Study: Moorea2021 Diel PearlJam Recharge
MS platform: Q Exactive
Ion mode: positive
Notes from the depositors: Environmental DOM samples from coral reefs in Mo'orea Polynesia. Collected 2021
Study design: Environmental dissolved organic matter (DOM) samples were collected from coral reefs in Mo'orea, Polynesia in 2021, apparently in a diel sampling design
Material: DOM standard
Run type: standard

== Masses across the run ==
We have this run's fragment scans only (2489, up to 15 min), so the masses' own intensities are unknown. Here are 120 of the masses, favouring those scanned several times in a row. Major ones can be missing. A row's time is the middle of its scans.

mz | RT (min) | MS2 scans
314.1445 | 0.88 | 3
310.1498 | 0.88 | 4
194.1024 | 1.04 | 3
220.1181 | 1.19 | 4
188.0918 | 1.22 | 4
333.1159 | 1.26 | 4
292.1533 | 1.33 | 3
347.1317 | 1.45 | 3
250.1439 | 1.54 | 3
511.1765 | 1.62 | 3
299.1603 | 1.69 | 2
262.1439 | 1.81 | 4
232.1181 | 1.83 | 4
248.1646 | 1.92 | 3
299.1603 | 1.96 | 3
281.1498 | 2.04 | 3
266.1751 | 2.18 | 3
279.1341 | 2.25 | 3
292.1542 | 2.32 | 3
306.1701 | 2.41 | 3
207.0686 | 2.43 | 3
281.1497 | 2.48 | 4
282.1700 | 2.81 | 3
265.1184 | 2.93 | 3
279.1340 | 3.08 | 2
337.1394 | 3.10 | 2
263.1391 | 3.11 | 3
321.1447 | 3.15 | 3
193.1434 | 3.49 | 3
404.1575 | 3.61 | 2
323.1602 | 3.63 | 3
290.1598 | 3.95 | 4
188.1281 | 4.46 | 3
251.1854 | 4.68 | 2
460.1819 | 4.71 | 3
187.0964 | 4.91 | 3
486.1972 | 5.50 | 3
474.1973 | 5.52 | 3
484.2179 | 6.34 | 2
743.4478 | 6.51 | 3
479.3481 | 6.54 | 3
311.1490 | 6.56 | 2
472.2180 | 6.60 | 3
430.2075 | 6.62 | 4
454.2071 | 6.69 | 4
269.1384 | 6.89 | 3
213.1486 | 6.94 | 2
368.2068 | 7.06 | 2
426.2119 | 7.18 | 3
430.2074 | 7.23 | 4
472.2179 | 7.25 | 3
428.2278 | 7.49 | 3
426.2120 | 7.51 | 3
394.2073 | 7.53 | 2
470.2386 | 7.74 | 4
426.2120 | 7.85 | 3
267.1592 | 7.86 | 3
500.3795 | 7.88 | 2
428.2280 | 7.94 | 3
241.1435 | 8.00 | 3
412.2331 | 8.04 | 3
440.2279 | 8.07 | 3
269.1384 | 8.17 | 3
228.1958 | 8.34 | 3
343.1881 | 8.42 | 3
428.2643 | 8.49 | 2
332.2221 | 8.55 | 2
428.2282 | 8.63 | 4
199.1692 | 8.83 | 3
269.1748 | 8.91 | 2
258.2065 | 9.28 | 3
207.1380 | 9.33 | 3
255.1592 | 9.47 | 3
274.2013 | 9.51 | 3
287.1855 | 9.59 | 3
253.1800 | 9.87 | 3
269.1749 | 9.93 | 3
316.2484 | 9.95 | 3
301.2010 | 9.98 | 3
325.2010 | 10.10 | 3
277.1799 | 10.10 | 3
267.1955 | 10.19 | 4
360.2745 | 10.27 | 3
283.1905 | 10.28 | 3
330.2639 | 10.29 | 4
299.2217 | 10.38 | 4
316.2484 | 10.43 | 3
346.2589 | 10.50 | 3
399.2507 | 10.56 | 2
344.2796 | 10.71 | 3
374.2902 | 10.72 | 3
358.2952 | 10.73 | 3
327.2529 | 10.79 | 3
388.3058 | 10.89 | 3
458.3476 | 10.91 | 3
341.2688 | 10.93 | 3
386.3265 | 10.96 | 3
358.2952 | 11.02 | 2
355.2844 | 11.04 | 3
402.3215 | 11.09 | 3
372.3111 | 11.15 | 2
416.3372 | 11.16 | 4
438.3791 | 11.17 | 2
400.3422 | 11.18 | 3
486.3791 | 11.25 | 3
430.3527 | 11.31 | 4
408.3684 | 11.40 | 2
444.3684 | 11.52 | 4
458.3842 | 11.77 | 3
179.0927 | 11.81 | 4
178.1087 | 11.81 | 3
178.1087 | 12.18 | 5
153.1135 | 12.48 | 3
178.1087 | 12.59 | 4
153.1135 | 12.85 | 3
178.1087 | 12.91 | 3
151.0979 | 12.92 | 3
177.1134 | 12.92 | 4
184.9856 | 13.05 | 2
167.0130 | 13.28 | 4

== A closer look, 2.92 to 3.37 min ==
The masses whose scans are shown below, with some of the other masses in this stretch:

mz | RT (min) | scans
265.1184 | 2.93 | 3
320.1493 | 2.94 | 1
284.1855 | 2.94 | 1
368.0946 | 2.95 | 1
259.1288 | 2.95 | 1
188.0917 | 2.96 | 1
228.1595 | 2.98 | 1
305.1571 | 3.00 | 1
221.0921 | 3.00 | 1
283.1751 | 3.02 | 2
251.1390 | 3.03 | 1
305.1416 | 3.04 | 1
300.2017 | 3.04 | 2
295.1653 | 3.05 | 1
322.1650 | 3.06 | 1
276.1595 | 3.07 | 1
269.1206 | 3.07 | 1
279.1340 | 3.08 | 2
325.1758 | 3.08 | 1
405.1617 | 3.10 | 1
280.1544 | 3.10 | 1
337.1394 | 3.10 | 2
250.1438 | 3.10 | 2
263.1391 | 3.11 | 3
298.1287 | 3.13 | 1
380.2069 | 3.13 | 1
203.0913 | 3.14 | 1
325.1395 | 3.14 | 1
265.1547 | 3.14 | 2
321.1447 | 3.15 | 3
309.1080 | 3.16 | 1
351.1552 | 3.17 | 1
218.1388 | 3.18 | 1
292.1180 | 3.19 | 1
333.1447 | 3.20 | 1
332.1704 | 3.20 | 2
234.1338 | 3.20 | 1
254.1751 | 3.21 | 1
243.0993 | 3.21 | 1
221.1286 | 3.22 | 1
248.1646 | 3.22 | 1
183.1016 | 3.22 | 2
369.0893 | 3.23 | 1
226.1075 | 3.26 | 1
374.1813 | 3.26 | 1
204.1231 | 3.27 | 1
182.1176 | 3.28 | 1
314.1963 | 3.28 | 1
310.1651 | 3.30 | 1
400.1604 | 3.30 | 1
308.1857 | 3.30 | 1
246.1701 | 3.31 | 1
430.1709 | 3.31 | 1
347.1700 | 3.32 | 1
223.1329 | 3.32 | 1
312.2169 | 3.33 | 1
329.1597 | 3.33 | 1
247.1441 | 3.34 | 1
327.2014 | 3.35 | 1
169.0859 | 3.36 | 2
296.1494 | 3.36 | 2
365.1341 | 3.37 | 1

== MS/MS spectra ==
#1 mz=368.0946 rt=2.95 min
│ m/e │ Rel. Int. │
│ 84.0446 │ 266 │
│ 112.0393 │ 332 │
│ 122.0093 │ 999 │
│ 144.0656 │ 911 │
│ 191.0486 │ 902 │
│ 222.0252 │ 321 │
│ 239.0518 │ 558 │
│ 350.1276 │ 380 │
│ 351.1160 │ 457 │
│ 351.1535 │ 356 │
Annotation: Likely formula C12H21N3O6S2 ([M+H]+, ion C12H22N3O6S2+).
Fragment ions: 84.0446 = C4H6NO+; 112.0393 = C5H6NO2+; 144.0656 = C6H10NO3+; 191.0486 = C6H11N2O3S+; 222.0252 = C7H12NO3S2+; 239.0518 = C7H15N2O3S2+

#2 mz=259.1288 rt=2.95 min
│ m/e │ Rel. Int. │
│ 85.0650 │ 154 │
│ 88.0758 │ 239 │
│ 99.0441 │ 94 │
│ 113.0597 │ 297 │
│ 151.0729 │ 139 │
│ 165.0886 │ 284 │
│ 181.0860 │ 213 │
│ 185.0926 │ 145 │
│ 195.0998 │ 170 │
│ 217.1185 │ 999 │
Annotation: Ion formula probably C11H19N2O5+.
Fragment ions: 85.0650 = C5H9O+; 88.0758 = C4H10NO+; 99.0441 = C5H7O2+; 113.0597 = C6H9O2+; 181.0860 = C10H13O3+ loss of CH6N2O2; 185.0926 = C8H13N2O3+ loss of C3H6O2; 217.1185 = C9H17N2O4+ loss of C2H2O

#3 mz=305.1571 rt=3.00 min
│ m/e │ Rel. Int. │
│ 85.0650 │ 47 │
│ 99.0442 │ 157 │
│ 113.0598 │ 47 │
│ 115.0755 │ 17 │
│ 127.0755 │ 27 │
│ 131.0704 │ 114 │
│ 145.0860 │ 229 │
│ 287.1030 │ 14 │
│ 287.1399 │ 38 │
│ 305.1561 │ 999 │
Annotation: [M+Na]+ of C12H26O7, probably Hexaethylene glycol, OCCOCCOCCOCCOCCOCCO. This ion alone may not settle the call.
Fragment ions: 85.0650 = C5H9O+; 99.0442 = C5H7O2+; 113.0598 = C6H9O2+; 115.0755 = C6H11O2+; 127.0755 = C7H11O2+; 131.0704 = C6H11O3+; 145.0860 = C7H13O3+; 305.1561 = precursor

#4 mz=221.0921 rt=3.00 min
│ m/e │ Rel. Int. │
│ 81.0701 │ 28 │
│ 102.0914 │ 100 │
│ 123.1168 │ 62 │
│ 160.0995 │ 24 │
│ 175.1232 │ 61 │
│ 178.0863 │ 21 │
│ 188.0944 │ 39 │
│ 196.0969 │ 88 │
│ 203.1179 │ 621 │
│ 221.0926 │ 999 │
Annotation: Ion formula probably C11H13N2O3+. This ion alone may not settle the call.

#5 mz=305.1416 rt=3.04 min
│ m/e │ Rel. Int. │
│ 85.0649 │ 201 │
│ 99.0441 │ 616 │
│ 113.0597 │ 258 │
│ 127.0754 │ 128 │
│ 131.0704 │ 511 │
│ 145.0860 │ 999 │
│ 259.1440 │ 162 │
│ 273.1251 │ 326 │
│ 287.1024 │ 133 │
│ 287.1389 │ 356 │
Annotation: Fragments with one fitting formula: 145.0860 C7H13O3+, 131.0704 C6H11O3+, 127.0754 C7H11O2+, 113.0597 C6H9O2+, 99.0441 C5H7O2+, 85.0649 C5H9O+.

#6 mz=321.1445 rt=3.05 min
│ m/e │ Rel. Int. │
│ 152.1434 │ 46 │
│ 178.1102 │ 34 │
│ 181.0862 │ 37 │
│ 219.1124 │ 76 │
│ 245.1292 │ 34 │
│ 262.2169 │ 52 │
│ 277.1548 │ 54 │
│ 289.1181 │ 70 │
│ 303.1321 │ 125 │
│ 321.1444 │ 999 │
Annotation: Likely formula C16H20N2O5 ([M+H]+, ion C16H21N2O5+).

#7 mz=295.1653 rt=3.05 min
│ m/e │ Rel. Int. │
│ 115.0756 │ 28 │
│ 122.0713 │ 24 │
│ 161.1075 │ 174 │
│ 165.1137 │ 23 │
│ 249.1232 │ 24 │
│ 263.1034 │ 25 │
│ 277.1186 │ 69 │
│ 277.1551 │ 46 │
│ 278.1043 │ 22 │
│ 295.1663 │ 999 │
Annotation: Ion formula probably C15H23N2O4+.
Fragment ions: 115.0756 = C6H11O2+; 161.1075 = C10H13N2+; 249.1232 = C13H17N2O3+ loss of C2H6O; 277.1551 = C15H21N2O3+ loss of H2O; 295.1663 = precursor

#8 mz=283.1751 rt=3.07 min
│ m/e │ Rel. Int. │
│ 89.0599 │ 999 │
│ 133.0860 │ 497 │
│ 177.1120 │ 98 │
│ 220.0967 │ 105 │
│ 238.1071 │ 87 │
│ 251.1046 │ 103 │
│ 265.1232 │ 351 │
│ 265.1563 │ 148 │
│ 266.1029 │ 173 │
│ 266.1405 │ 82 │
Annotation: Comes out with scan 3, and together they fit one molecule, C12H26O7, as [M+Na]+ there and [M+H]+ here. Going by this scan only: Fragments with one fitting formula: 133.0860 C6H13O3+, 89.0599 C4H9O2+. Possible markers: 133.0860 (polyethylene glycol unit), 89.0599 (polyethylene glycol unit).

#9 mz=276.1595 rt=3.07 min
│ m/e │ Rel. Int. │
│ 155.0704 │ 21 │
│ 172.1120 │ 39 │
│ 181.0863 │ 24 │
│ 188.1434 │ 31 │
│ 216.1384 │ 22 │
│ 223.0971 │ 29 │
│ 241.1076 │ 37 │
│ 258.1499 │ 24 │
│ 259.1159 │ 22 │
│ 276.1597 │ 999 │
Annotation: Ion formula probably C16H22NO3+.
Fragment ions: 155.0704 = C8H11O3+; 172.1120 = C12H14N+; 181.0863 = C10H13O3+ loss of C6H9N; 188.1434 = C13H18N+ loss of C3H4O3; 216.1384 = C14H18NO+ loss of C2H4O2; 258.1499 = C16H20NO2+ loss of H2O; 276.1597 = precursor

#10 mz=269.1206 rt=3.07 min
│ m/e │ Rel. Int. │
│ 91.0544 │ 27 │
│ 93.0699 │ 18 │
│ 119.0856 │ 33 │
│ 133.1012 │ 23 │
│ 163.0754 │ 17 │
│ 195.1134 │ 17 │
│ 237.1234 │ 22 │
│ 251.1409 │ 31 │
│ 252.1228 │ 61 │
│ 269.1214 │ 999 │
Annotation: Fragments with one fitting formula: 133.1012 C10H13+, 119.0856 C9H11+, 93.0699 C7H9+, 91.0544 C7H7+. Possible markers: 91.0544 (benzyl or tropylium).

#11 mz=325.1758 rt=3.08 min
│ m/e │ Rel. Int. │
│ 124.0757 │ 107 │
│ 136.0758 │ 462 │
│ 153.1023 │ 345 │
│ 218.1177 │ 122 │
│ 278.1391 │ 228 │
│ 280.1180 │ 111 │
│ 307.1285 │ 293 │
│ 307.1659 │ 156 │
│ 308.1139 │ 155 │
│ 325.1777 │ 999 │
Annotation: Ion formula probably C16H25N2O5+.
Fragment ions: 124.0757 = C7H10NO+; 136.0758 = C8H10NO+; 153.1023 = C8H13N2O+; 218.1177 = C13H16NO2+; 278.1391 = C15H20NO4+ loss of CH5NO; 280.1180 = C14H18NO5+ loss of C2H7N; 307.1659 = C16H23N2O4+ loss of H2O; 325.1777 = precursor

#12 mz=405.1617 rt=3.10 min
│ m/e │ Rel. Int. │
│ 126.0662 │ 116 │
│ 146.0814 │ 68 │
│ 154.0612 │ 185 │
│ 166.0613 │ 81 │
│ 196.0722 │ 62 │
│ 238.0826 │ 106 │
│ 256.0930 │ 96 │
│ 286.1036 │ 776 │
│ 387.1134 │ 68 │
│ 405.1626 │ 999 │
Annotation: Ranked ion formulas (unconfirmed): C15H25N4O9+ 0.76. If right, neutral C15H24N4O9, [M+H]+. Assuming C15H25N4O9+: fragment formulas: 286.1036 C11H16N3O6+, 256.0930 C10H14N3O5+, 238.0826 C10H12N3O4+, 196.0722 C8H10N3O3+, 166.0613 C7H8N3O2+, 154.0612 C6H8N3O2+, 146.0814 C6H12NO3+, 126.0662 C5H8N3O+.

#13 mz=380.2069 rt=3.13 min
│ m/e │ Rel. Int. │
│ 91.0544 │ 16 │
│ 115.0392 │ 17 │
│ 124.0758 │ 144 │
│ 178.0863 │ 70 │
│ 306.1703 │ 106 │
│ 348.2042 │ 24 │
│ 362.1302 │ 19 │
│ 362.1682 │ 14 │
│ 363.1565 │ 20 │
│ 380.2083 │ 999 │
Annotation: Likely formula C20H29NO6 ([M+H]+, ion C20H30NO6+).
Fragment ions: 91.0544 = C7H7+; 115.0392 = C5H7O3+; 124.0758 = C7H10NO+; 178.0863 = C10H12NO2+; 306.1703 = C17H24NO4+ loss of C3H6O2; 380.2083 = precursor

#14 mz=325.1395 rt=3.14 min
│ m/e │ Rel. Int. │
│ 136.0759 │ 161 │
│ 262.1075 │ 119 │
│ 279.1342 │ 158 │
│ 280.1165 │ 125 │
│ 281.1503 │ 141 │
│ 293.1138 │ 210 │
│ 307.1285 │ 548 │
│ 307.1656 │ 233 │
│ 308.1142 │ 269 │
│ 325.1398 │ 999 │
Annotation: Likely formula C15H20N2O6 ([M+H]+, ion C15H21N2O6+).
Fragment ions: 136.0759 = C8H10NO+; 262.1075 = C14H16NO4+ loss of CH5NO2; 279.1342 = C14H19N2O4+ loss of CH2O2; 281.1503 = C14H21N2O4+ loss of CO2; 293.1138 = C14H17N2O5+ loss of CH4O; 307.1285 = C15H19N2O5+ loss of H2O; 325.1398 = precursor

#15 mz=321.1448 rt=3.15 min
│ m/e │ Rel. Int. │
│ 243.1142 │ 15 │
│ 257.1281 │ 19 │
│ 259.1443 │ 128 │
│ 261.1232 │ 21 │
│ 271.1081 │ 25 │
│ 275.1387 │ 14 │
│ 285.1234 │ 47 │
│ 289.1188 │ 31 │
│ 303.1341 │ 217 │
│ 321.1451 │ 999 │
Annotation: Ion formula C16H21N2O5+; adduct and structure open. This scan alone may not settle the call.
Fragment ions: 257.1281 = C15H17N2O2+ loss of CH2O2 + H2O; 259.1443 = C15H19N2O2+ loss of CH2O3; 261.1232 = C14H17N2O3+ loss of C2H4O2; 271.1081 = C15H15N2O3+; 275.1387 = C15H19N2O3+ loss of CH2O2; 285.1234 = C16H17N2O3+ loss of 2 H2O; 289.1188 = C15H17N2O4+ loss of CH4O; 303.1341 = C16H19N2O4+ loss of H2O; 321.1451 = precursor

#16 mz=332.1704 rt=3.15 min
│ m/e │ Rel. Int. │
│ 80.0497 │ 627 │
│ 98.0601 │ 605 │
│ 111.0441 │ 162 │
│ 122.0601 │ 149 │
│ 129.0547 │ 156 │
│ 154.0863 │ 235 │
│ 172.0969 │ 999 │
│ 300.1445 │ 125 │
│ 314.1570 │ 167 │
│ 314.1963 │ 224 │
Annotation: Ion formula C15H26NO7+; adduct and structure open.
Fragment ions: 80.0497 = C5H6N+; 98.0601 = C5H8NO+; 111.0441 = C6H7O2+; 122.0601 = C7H8NO+; 129.0547 = C6H9O3+; 154.0863 = C8H12NO2+; 172.0969 = C8H14NO3+; 300.1445 = C14H22NO6+ loss of CH4O

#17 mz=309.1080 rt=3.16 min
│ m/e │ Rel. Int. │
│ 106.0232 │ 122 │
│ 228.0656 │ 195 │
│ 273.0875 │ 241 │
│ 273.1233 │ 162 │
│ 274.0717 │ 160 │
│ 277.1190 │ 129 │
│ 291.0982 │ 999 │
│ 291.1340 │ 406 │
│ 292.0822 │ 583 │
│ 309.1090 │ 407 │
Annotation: Ion formula probably C14H17N2O6+.
Fragment ions: 228.0656 = C13H10NO3+; 273.0875 = C14H13N2O4+ loss of 2 H2O; 274.0717 = C14H12NO5+ loss of H2O + NH3; 291.0982 = C14H15N2O5+ loss of H2O; 292.0822 = C14H14NO6+ loss of NH3; 309.1090 = precursor

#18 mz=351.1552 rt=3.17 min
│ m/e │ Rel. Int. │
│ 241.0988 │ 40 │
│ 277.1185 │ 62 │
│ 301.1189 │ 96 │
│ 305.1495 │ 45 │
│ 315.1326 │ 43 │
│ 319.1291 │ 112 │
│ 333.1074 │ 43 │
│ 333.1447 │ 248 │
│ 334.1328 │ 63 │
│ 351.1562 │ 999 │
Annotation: Ion formula probably C17H23N2O6+.
Fragment ions: 277.1185 = C14H17N2O4+ loss of C3H6O2; 301.1189 = C16H17N2O4+; 305.1495 = C16H21N2O4+ loss of CH2O2; 319.1291 = C16H19N2O5+ loss of CH4O; 333.1447 = C17H21N2O5+ loss of H2O; 351.1562 = precursor

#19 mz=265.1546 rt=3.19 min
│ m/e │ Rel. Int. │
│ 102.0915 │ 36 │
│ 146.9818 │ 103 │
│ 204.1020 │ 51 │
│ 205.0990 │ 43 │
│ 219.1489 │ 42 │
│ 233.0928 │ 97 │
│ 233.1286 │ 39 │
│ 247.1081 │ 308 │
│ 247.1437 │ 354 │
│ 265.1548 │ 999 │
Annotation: Ion formula C14H21N2O3+; adduct and structure open. This scan alone may not settle the call.

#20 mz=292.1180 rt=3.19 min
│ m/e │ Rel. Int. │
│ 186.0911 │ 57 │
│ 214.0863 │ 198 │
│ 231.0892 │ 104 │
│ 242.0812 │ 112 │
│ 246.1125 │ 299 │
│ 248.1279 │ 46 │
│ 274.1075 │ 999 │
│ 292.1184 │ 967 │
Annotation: Ion formula C15H18NO5+; adduct and structure open.
Fragment ions: 186.0911 = C12H12NO+; 214.0863 = C13H12NO2+ loss of C2H6O3; 231.0892 = C13H13NO3+•; 242.0812 = C14H12NO3+; 246.1125 = C14H16NO3+ loss of CH2O2; 248.1279 = C14H18NO3+ loss of CO2; 274.1075 = C15H16NO4+ loss of H2O; 292.1184 = precursor

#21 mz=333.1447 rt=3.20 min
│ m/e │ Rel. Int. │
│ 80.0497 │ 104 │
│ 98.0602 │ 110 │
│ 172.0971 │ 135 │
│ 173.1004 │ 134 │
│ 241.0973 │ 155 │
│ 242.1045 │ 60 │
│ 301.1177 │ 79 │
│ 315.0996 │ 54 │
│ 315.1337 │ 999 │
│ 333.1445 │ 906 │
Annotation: Ion formula C17H21N2O5+; adduct and structure open.
Fragment ions: 80.0497 = C5H6N+; 98.0602 = C5H8NO+; 172.0971 = C8H14NO3+; 241.0973 = C14H13N2O2+ loss of C3H8O3; 301.1177 = C16H17N2O4+ loss of CH4O; 315.1337 = C17H19N2O4+ loss of H2O; 333.1445 = precursor

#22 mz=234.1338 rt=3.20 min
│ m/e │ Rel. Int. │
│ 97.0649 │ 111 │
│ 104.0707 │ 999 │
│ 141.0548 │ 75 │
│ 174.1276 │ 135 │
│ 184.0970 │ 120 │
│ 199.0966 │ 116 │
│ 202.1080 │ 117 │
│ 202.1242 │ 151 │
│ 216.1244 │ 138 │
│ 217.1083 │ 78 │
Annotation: Tentatively Methyl pantothenate, COC(=O)CCNC(=O)C(O)C(C)(C)CO or a related isomer (C10H19NO5, [M+H]+).
Fragment ions: 97.0649 = C6H9O+; 104.0707 = C4H10NO2+; 141.0548 = C7H9O3+; 184.0970 = C9H14NO3+; 199.0966 = C10H15O4+ loss of H2O + NH3; 202.1080 = C9H16NO4+ loss of CH4O
Structure candidates for C10H19NO5 [M+H]+, most likely first: Methyl pantothenate, COC(=O)CCNC(=O)C(O)C(C)(C)CO: 43%; something else: 57%

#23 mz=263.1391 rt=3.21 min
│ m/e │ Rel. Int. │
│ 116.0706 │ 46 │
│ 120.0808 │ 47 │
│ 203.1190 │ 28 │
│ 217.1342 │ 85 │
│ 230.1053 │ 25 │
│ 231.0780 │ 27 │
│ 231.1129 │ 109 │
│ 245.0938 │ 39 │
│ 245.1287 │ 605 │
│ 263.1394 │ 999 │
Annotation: Ion formula C14H19N2O3+; adduct and structure open.
Fragment ions: 116.0706 = C5H10NO2+; 120.0808 = C8H10N+; 217.1342 = C13H17N2O+ loss of CH2O2; 231.1129 = C13H15N2O2+ loss of CH4O; 245.1287 = C14H17N2O2+ loss of H2O; 263.1394 = precursor

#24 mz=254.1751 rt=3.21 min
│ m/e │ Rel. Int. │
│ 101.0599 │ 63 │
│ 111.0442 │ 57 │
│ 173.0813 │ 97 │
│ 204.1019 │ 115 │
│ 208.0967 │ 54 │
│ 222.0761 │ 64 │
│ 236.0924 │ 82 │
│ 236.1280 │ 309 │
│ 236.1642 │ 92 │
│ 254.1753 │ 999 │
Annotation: Ion formula C14H24NO3+; adduct and structure open.

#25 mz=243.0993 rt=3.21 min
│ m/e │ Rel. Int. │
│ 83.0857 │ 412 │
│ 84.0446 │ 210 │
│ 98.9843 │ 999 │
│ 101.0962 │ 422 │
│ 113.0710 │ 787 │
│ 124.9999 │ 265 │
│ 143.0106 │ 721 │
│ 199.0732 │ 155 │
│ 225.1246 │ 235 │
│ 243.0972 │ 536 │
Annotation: Fragments with one fitting formula: 113.0710 C5H9N2O+, 101.0962 C6H13O+, 84.0446 C4H6NO+, 83.0857 C6H11+. Possible markers: 84.0446 (glutamate or glutamine fragment).

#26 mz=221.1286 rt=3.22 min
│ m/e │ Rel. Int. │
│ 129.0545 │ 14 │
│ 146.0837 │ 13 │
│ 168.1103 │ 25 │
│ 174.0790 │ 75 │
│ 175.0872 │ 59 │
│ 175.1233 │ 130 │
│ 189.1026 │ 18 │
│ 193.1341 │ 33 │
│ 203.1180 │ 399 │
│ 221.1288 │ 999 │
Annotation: Likely formula C12H16N2O2 ([M+H]+, ion C12H17N2O2+).
Fragment ions: 174.0790 = C10H10N2O+•; 175.0872 = C10H11N2O+ loss of C2H6O; 175.1233 = C11H15N2+ loss of CH2O2; 189.1026 = C11H13N2O+ loss of CH4O; 193.1341 = C11H17N2O+ loss of CO; 203.1180 = C12H15N2O+ loss of H2O; 221.1288 = precursor

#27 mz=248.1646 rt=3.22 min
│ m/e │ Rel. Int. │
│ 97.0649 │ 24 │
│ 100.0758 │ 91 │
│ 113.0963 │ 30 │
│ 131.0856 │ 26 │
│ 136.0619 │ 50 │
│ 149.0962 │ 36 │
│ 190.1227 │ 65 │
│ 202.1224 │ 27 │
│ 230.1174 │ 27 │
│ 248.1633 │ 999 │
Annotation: Ion formula C15H22NO2+; adduct and structure open.
Fragment ions: 97.0649 = C6H9O+; 100.0758 = C5H10NO+; 113.0963 = C7H13O+; 131.0856 = C10H11+; 149.0962 = C10H13O+ loss of C5H9NO; 190.1227 = C12H16NO+ loss of C3H6O; 202.1224 = C13H16NO+ loss of C2H6O; 248.1633 = precursor

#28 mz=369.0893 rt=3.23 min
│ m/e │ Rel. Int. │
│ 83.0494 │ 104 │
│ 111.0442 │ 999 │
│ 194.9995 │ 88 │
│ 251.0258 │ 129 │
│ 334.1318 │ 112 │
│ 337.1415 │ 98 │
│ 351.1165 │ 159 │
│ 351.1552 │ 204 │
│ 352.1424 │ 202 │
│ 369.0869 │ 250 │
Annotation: Fragments with one fitting formula: 111.0442 C6H7O2+, 83.0494 C5H7O+. Ranked ion formulas (unconfirmed): C20H18O5P+ 0.28.

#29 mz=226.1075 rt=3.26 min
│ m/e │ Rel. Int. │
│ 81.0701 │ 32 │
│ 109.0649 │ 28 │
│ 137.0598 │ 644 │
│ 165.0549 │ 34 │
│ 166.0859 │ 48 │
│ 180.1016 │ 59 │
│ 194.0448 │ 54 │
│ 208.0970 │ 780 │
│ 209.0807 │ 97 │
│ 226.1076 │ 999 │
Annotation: Likely formula C11H15NO4 ([M+H]+, ion C11H16NO4+).
Fragment ions: 81.0701 = C6H9+; 137.0598 = C8H9O2+ loss of C3H7NO2; 165.0549 = C9H9O3+ loss of C2H7NO; 166.0859 = C9H12NO2+ loss of C2H4O2; 180.1016 = C10H14NO2+ loss of CH2O2; 208.0970 = C11H14NO3+ loss of H2O; 209.0807 = C11H13O4+ loss of NH3; 226.1076 = precursor

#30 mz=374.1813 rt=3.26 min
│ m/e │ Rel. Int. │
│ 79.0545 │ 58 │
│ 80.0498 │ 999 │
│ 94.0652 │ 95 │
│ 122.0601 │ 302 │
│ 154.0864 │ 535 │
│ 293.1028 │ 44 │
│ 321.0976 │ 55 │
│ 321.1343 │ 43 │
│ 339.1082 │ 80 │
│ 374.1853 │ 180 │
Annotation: Formula only (level 4): ion C17H28NO8+; adduct uncertain.
Fragment ions: 79.0545 = C6H7+; 154.0864 = C8H12NO2+; 293.1028 = C15H17O6+; 321.1343 = C17H21O6+ loss of 2 H2O + NH3; 374.1853 = precursor

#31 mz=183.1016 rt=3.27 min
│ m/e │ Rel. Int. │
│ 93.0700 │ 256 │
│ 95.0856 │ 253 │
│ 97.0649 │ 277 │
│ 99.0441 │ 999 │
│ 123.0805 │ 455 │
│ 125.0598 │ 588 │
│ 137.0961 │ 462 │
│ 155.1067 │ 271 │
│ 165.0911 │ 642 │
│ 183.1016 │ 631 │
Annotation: Ion formula C10H15O3+; adduct and structure open.
Fragment ions: 93.0700 = C7H9+ loss of C3H6O3; 95.0856 = C7H11+ loss of C3H4O3; 97.0649 = C6H9O+ loss of C4H6O2; 99.0441 = C5H7O2+ loss of C5H8O; 123.0805 = C8H11O+ loss of C2H4O2; 125.0598 = C7H9O2+ loss of C3H6O; 137.0961 = C9H13O+ loss of CH2O2; 155.1067 = C9H15O2+ loss of CO; 165.0911 = C10H13O2+ loss of H2O; 183.1016 = precursor

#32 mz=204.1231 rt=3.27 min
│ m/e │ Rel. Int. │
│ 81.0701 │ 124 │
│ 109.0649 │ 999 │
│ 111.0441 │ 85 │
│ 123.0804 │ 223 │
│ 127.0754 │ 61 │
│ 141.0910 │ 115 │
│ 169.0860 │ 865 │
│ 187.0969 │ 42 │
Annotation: Ion formula C9H18NO4+; adduct and structure open.
Fragment ions: 81.0701 = C6H9+; 109.0649 = C7H9O+; 111.0441 = C6H7O2+; 123.0804 = C8H11O+; 127.0754 = C7H11O2+ loss of C2H7NO2; 141.0910 = C8H13O2+ loss of CH5NO2; 169.0860 = C9H13O3+ loss of H2O + NH3; 187.0969 = C9H15O4+ loss of NH3

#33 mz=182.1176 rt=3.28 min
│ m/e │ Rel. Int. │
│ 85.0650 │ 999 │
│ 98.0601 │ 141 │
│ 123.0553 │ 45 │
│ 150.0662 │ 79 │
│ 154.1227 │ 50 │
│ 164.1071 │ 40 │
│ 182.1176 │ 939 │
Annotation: Likely formula C10H15NO2 ([M+H]+, ion C10H16NO2+).
Fragment ions: 85.0650 = C5H9O+ loss of C5H7NO; 98.0601 = C5H8NO+ loss of C5H8O; 154.1227 = C9H16NO+ loss of CO; 182.1176 = precursor

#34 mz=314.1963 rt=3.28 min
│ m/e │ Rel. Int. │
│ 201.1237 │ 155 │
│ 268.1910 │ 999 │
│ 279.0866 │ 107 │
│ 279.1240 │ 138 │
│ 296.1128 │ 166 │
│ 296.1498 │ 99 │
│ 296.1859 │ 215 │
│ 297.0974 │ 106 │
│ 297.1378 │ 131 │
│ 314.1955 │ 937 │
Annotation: Likely formula C16H27NO5 ([M+H]+, ion C16H28NO5+).
Fragment ions: 268.1910 = C15H26NO3+ loss of CH2O2; 296.1859 = C16H26NO4+ loss of H2O; 314.1955 = precursor

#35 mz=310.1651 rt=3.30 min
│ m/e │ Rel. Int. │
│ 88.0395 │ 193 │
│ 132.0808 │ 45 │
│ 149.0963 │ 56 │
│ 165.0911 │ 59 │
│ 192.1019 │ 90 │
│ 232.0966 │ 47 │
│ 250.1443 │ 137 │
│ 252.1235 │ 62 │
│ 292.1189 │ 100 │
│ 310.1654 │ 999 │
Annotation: Ion formula C16H24NO5+; adduct and structure open.
Fragment ions: 88.0395 = C3H6NO2+; 132.0808 = C9H10N+; 149.0963 = C10H13O+; 165.0911 = C10H13O2+; 192.1019 = C11H14NO2+; 232.0966 = C13H14NO3+; 250.1443 = C14H20NO3+ loss of C2H4O2; 252.1235 = C13H18NO4+ loss of C3H6O; 310.1654 = precursor

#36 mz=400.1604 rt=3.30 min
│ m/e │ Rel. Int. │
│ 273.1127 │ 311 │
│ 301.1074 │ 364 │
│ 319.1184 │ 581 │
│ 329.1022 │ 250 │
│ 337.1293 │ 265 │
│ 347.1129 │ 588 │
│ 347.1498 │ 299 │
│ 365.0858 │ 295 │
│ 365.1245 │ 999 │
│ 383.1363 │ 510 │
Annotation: Likely formula C18H22O9 ([M+NH4]+, ion C18H26NO9+).
Fragment ions: 273.1127 = C16H17O4+; 301.1074 = C17H17O5+; 319.1184 = C17H19O6+; 329.1022 = C18H17O6+; 337.1293 = C17H21O7+ loss of CH5NO2; 347.1129 = C18H19O7+ loss of 2 H2O + NH3

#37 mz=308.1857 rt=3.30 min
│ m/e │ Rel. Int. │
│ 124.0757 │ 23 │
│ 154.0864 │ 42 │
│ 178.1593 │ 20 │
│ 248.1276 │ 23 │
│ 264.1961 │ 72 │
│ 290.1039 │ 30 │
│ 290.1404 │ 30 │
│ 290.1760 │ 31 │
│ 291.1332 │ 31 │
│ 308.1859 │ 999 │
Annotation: Likely formula C17H25NO4 ([M+H]+, ion C17H26NO4+).
Fragment ions: 124.0757 = C7H10NO+; 154.0864 = C8H12NO2+; 178.1593 = C12H20N+; 248.1276 = C14H18NO3+ loss of C3H8O; 264.1961 = C16H26NO2+ loss of CO2; 290.1760 = C17H24NO3+ loss of H2O; 308.1859 = precursor

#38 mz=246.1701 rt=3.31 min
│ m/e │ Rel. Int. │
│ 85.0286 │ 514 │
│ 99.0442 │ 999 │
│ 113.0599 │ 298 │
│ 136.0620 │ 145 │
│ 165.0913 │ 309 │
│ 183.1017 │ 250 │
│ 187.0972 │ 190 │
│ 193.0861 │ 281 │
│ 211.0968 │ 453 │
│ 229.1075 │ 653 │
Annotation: Ion formula probably C12H24NO4+.
Fragment ions: 85.0286 = C4H5O2+; 99.0442 = C5H7O2+; 113.0599 = C6H9O2+; 165.0913 = C10H13O2+; 183.1017 = C10H15O3+; 187.0972 = C9H15O4+ loss of C3H9N

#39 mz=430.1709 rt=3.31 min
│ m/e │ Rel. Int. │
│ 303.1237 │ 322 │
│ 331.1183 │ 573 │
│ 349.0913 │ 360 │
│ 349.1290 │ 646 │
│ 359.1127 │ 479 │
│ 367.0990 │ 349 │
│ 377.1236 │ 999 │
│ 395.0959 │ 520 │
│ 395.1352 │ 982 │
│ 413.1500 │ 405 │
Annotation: Likely formula C19H24O10 ([M+NH4]+, ion C19H28NO10+).
Fragment ions: 303.1237 = C17H19O5+; 331.1183 = C18H19O6+; 349.0913 = C17H17O8+; 349.1290 = C18H21O7+; 359.1127 = C19H19O7+; 377.1236 = C19H21O8+ loss of 2 H2O + NH3

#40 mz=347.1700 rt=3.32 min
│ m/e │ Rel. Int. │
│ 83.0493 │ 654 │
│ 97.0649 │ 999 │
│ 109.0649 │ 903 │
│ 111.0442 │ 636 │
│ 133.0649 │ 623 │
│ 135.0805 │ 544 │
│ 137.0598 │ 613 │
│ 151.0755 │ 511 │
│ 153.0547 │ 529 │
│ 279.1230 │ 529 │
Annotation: Ranked ion formulas (unconfirmed): C16H27O8+ 0.90. If right, neutral C16H26O8, [M+H]+. Assuming C16H27O8+: assigned product ions: 279.1230 C15H19O5+, 153.0547 C8H9O3+, 151.0755 C9H11O2+, 137.0598 C8H9O2+, 135.0805 C9H11O+, 133.0649 C9H9O+, 111.0442 C6H7O2+, 109.0649 C7H9O+, 97.0649 C6H9O+, 83.0493 C5H7O+.

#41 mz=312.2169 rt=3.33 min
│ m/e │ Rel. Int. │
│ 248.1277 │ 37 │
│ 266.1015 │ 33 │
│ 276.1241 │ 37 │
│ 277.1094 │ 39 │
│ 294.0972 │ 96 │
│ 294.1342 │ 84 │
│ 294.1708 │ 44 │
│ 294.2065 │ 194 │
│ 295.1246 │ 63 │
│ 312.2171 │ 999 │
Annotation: Ion formula probably C17H30NO4+.

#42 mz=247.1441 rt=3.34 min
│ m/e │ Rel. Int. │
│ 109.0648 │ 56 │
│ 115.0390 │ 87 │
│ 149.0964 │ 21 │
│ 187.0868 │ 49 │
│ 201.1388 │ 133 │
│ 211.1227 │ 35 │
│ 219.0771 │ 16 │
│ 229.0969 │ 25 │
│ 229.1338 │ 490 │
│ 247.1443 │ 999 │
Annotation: Ion formula C14H19N2O2+; adduct and structure open.
Fragment ions: 109.0648 = C7H9O+; 149.0964 = C10H13O+ loss of C4H6N2O; 187.0868 = C11H11N2O+ loss of C3H8O; 201.1388 = C13H17N2+ loss of CH2O2; 211.1227 = C14H15N2+ loss of 2 H2O; 229.1338 = C14H17N2O+ loss of H2O; 247.1443 = precursor

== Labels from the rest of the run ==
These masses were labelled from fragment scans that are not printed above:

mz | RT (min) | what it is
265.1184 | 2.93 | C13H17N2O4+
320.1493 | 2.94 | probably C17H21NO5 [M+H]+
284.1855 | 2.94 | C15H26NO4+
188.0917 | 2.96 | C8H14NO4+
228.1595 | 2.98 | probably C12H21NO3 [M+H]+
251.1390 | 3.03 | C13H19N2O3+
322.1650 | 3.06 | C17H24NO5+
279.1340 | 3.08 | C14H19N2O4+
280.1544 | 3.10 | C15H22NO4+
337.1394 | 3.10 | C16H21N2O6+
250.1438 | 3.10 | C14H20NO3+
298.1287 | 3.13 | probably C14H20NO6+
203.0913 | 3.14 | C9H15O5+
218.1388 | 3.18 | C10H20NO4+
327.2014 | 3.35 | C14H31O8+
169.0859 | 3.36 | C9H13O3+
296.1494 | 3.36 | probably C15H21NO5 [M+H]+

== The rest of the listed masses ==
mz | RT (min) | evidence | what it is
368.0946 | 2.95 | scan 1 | probably C12H21N3O6S2 [M+H]+
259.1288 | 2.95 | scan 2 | tentatively C11H19N2O5+
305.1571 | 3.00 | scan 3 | likely Hexaethylene glycol, C12H26O7 [M+Na]+, usually a lab contaminant
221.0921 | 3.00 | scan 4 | tentatively C11H13N2O3+
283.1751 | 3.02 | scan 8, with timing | probably [M+H]+ of the molecule that gives 305.1571 (likely Hexaethylene glycol), usually a lab contaminant
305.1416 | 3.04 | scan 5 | unassigned
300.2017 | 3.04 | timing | probably [M+NH4]+ of the molecule that gives 305.1571 (likely Hexaethylene glycol), usually a lab contaminant
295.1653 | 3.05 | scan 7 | tentatively C15H23N2O4+
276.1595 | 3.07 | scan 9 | tentatively C16H22NO3+
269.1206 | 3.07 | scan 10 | unassigned
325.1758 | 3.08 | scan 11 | tentatively C16H25N2O5+
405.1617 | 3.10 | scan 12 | unassigned
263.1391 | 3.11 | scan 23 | C14H19N2O3+
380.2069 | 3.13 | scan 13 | probably C20H29NO6 [M+H]+
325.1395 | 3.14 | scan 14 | probably C15H20N2O6 [M+H]+
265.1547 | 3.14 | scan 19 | probably C14H21N2O3+
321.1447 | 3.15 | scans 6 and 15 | probably C16H20N2O5 [M+H]+
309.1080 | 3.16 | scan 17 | tentatively C14H17N2O6+
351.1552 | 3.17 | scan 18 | tentatively C17H23N2O6+
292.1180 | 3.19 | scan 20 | C15H18NO5+
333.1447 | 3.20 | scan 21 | C17H21N2O5+
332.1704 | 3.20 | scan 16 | C15H26NO7+
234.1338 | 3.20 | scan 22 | tentatively Methyl pantothenate or an isomer, C10H19NO5 [M+H]+
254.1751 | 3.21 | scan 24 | probably C14H24NO3+
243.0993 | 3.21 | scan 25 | unassigned
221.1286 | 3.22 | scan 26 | probably C12H16N2O2 [M+H]+
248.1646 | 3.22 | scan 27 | C15H22NO2+
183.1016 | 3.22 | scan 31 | C10H15O3+
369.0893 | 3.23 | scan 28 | unassigned
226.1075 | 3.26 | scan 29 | probably C11H15NO4 [M+H]+
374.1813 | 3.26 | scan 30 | C17H28NO8+
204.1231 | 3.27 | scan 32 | C9H18NO4+
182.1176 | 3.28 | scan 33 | probably C10H15NO2 [M+H]+
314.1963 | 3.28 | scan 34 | probably C16H27NO5 [M+H]+
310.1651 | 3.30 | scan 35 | C16H24NO5+
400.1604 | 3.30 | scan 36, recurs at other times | probably C18H22O9 [M+NH4]+ (perhaps background, or a peak's tail)
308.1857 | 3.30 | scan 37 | probably C17H25NO4 [M+H]+
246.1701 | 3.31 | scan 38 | tentatively C12H24NO4+
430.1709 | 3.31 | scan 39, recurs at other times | probably C19H24O10 [M+NH4]+ (perhaps background, or a peak's tail)
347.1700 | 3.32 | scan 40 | unassigned
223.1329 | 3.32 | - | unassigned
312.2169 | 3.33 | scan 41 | tentatively C17H30NO4+
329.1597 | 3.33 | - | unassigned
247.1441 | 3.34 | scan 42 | C14H19N2O2+
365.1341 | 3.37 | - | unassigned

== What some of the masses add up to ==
- At 3.00 min, 3 masses probably come from one molecule, likely Hexaethylene glycol (C12H26O7), usually a lab contaminant: 305.1571 [M+Na]+, 283.1751 [M+H]+ and 300.2017 [M+NH4]+.